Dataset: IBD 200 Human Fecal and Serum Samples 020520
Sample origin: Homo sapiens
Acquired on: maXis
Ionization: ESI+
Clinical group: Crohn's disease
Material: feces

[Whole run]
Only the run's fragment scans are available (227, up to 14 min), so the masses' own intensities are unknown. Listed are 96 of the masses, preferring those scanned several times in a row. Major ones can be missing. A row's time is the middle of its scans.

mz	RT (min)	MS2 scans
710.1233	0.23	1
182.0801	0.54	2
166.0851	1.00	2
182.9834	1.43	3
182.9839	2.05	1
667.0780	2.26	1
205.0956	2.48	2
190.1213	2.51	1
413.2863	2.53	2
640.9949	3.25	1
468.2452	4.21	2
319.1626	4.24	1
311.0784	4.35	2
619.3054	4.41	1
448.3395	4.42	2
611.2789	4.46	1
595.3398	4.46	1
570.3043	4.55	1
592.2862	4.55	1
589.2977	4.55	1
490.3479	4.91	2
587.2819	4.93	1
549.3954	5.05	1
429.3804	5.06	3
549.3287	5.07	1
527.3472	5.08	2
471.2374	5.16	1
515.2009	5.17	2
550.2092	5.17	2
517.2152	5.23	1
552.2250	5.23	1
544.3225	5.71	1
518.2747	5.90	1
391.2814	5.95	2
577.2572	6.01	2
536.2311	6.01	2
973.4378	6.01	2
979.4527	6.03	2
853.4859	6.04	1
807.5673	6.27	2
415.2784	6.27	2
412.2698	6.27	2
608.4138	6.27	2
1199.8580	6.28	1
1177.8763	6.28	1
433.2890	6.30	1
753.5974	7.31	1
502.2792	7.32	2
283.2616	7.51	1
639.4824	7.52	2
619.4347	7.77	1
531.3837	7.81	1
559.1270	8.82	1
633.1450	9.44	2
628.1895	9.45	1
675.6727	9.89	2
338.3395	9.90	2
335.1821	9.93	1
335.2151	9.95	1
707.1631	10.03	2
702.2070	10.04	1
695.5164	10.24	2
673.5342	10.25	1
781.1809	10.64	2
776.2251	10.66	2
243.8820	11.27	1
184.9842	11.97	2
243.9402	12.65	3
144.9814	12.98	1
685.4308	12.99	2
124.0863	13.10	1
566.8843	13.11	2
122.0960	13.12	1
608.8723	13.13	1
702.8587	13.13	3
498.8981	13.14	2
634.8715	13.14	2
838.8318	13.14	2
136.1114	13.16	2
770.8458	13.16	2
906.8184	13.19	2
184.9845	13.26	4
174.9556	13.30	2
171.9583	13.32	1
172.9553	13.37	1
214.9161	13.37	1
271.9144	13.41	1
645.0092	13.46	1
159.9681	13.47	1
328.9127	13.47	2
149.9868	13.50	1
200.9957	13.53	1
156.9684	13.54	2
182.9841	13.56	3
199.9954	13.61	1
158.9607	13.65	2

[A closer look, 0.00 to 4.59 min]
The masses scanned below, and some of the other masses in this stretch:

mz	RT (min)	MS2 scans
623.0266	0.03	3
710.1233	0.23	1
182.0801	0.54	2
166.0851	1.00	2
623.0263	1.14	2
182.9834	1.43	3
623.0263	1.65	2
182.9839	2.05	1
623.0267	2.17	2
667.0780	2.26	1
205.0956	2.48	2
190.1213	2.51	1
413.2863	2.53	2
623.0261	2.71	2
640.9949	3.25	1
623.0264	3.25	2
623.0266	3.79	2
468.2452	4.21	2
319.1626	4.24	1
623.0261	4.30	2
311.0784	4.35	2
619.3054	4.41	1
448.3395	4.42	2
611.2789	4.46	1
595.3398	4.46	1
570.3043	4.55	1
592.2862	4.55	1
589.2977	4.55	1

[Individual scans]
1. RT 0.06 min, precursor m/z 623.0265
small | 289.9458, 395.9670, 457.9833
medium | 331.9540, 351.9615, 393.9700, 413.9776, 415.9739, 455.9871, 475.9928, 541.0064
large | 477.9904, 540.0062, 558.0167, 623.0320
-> Reads as inorganic or metal-containing ion. A better scan would help confirm this.

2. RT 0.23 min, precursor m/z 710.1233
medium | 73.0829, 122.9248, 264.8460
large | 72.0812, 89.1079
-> Fragments with one fitting formula: 89.1079 C4H13N2+, 72.0812 C4H10N+.

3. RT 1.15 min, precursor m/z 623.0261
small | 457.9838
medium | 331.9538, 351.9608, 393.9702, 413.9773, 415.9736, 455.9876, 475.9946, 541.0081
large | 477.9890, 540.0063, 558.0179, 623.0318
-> Reads as inorganic or metal-containing ion. A better scan would help confirm this.

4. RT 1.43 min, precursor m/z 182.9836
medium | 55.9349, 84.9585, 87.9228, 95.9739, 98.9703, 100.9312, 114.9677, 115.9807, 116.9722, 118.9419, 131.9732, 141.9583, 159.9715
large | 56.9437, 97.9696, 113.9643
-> Reads as inorganic or metal-containing ion.

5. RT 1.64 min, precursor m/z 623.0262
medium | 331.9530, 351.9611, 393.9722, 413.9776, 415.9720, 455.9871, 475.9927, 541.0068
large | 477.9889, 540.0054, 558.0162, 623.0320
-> Reads as inorganic or metal-containing ion. A better scan would help confirm this.

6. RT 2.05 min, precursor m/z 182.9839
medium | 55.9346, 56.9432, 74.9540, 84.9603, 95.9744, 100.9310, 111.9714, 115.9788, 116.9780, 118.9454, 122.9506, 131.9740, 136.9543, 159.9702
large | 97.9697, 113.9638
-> Reads as inorganic or metal-containing ion.

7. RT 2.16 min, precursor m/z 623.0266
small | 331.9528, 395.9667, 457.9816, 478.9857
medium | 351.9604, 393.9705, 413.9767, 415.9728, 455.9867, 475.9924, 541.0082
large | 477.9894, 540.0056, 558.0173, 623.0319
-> Reads as inorganic or metal-containing ion.

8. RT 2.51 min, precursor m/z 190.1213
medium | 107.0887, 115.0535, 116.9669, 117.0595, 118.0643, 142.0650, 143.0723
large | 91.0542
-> Ion formula C12H16NO+; adduct and structure open. Another ion of the same compound would help confirm this.
Fragment ions:
- 142.0650 = C10H8N+
- 91.0542 = C7H7+ loss of C5H9NO

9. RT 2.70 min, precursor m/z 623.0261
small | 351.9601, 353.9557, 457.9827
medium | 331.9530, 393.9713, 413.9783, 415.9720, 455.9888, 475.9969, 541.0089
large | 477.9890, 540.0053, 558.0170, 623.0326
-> Reads as inorganic or metal-containing ion. A better scan would help confirm this.

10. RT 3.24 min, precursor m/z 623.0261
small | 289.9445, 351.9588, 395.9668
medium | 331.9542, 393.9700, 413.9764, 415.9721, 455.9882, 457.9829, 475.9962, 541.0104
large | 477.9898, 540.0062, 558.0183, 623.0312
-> Reads as inorganic or metal-containing ion.

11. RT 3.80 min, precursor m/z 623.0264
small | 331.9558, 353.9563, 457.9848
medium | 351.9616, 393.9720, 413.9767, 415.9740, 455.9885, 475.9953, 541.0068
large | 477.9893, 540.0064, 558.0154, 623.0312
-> Reads as inorganic or metal-containing ion. A better scan would help confirm this.

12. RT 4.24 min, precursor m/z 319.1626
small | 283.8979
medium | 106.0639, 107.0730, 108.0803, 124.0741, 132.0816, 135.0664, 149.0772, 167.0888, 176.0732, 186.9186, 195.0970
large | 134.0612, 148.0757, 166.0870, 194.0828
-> Likely formula C17H22N2O4 ([M+H]+, ion C17H23N2O4+).
Fragment ions:
- 194.0828 = C10H12NO3+ loss of C7H11NO
- 166.0870 = C9H12NO2+ loss of C8H11NO2
- 148.0757 = C9H10NO+ loss of C8H13NO3
- 134.0612 = C8H8NO+ loss of C9H15NO3
- 132.0816 = C9H10N+ loss of C8H13NO4
- 108.0803 = C7H10N+

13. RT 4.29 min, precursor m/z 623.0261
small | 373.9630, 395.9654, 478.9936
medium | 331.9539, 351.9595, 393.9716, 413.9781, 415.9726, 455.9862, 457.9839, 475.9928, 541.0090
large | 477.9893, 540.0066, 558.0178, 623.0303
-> Reads as inorganic or metal-containing ion.

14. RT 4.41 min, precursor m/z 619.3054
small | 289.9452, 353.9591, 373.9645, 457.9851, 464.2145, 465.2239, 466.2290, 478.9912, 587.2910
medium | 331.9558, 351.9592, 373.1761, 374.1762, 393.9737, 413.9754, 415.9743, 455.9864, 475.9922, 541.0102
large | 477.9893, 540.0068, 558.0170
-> Best ion formula, uncertain: C34H43N4O7+. A better scan would help confirm this. Much of the strong signal is not assigned to this ion.

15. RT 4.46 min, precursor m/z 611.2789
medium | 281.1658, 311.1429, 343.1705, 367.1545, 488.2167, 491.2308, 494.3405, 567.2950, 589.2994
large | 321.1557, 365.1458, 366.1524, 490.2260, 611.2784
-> Likely formula C33H40N4O6 ([M+Na]+, ion C33H40N4NaO6+).
Candidates for C33H40N4O6 [M+Na]+, with the chance of each:
- C=CC1=C(C)C(CC2=NC(=Cc3[nH]c(CC4NC(=O)C(C)=C4CC)c(C)c3CCC(=O)O)C(CCC(=O)O)=C2C)NC1=O 42%
- not listed 58%
Fragment ions:
- 567.2950 = C32H40N4NaO4+ loss of CO2
- 490.2260 = C29H32NO6+ loss of C4H8N3Na
- 488.2167 = C26H31N3NaO5+ loss of C7H9NO
- 366.1524 = C14H23N4NaO6+•
- 343.1705 = C24H23O2+
- 281.1658 = C18H21N2O+

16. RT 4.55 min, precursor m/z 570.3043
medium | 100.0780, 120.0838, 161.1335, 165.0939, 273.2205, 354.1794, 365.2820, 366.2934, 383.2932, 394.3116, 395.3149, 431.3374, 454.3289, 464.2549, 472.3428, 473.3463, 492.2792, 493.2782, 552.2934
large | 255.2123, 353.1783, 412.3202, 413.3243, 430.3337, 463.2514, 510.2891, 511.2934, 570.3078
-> Likely formula C29H47NO8S ([M+H]+, ion C29H48NO8S+). Likely class: Steroids and steroid derivatives.
Fragment ions:
- 570.3078 = C29H48NO8S+ precursor
- 510.2891 = C27H44NO6S+ loss of C2H4O2
- 492.2792 = C27H42NO5S+ loss of C2H6O3
- 472.3428 = C29H46NO4+ loss of H2O4S
- 463.2514 = C26H39O5S+ loss of C3H9NO3
- 454.3289 = C26H46O6+•
- 430.3337 = C27H44NO3+ loss of C2H4O5S
- 394.3116 = C27H40NO+
- 353.1783 = C19H29O4S+
- 255.2123 = C19H27+
- 161.1335 = C12H17+
- 120.0838 = C5H14NS+

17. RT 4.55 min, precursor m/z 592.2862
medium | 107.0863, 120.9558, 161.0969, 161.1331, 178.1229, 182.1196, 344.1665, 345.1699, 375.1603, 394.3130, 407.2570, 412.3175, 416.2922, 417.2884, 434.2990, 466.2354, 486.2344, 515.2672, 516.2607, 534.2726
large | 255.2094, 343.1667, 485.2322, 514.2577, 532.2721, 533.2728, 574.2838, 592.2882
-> Elutes with scan 16, and the two masses fit one molecule, C29H47NO8S, as [M+H]+ there and [M+Na]+ here. The ion is then C29H47NNaO8S+.
Fragment ions:
- 592.2882 = C29H47NNaO8S+ precursor
- 574.2838 = C29H45NNaO7S+ loss of H2O
- 532.2721 = C27H43NNaO6S+ loss of C2H4O2
- 486.2344 = C27H36NO5S+
- 434.2990 = C28H43NaS+•
- 417.2884 = C25H39NO4+•
- 407.2570 = C25H36NaO3+ loss of C4H11NO5S
- 375.1603 = C19H28NaO4S+
- 344.1665 = C18H27NNaO2S+
- 178.1229 = C11H16NO+
- 161.1331 = C12H17+
- 161.0969 = C11H13O+
- 107.0863 = C8H11+

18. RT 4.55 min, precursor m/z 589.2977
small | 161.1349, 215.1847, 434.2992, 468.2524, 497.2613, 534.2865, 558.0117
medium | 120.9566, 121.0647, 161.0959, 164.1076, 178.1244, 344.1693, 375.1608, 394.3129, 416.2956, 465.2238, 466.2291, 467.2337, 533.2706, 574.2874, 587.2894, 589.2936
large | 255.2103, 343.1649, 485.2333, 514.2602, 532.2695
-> Likely formula C33H40N4O6 ([M+H]+, ion C33H41N4O6+). A better scan would help confirm this.
Candidates for C33H40N4O6 [M+H]+, with the chance of each:
- C=CC1=C(C)C(CC2=NC(=Cc3[nH]c(CC4NC(=O)C(C)=C4CC)c(C)c3CCC(=O)O)C(CCC(=O)O)=C2C)NC1=O 47%
- not listed 53%
Fragment ions:
- 534.2865 = C32H40NO6+ loss of CHN3
- 514.2602 = C32H36NO5+ loss of CH5N3O
- 467.2337 = C30H31N2O3+ loss of C3H10N2O3
- 416.2956 = C29H38NO+ loss of C4H3N3O5
- 375.1608 = C24H23O4+
- 343.1649 = C19H23N2O4+
- 164.1076 = C10H14NO+
- 161.0959 = C11H13O+
- 121.0647 = C8H9O+

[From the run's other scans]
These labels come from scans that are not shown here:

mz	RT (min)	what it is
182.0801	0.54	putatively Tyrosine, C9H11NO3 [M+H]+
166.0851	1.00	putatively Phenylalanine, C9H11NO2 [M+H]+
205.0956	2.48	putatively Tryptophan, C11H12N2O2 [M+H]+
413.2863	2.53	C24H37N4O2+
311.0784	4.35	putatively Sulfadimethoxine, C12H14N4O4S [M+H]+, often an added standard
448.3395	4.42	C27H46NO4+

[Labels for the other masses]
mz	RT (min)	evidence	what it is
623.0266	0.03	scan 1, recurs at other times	probably an inorganic or metal-containing ion (perhaps background, or a peak's tail)
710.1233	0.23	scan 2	not assigned
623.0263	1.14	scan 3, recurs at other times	probably an inorganic or metal-containing ion (perhaps background, or a peak's tail)
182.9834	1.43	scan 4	probably an inorganic or metal-containing ion
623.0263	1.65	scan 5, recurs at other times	probably an inorganic or metal-containing ion (perhaps background, or a peak's tail)
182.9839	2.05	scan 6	probably an inorganic or metal-containing ion
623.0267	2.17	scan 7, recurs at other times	probably an inorganic or metal-containing ion (perhaps background, or a peak's tail)
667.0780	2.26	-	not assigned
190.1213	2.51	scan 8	probably C12H16NO+
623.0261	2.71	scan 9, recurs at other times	probably an inorganic or metal-containing ion (perhaps background, or a peak's tail)
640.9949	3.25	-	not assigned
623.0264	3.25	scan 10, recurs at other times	probably an inorganic or metal-containing ion (perhaps background, or a peak's tail)
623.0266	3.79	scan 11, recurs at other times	probably an inorganic or metal-containing ion (perhaps background, or a peak's tail)
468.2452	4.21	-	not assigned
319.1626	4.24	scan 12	probably C17H22N2O4 [M+H]+
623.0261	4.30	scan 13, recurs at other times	probably an inorganic or metal-containing ion (perhaps background, or a peak's tail)
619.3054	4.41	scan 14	tentatively C34H43N4O7+ (the spectrum may be mixed)
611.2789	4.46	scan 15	probably C33H40N4O6 [M+Na]+
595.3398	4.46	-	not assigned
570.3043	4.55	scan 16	probably C29H47NO8S [M+H]+
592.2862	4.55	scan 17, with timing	probably [M+Na]+ of the molecule that gives 570.3043 (C29H47NO8S)
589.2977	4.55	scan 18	probably C33H40N4O6 [M+H]+

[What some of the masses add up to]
- At 4.55 min, 2 masses probably come from one molecule, C29H47NO8S: 570.3043 [M+H]+ and 592.2862 [M+Na]+.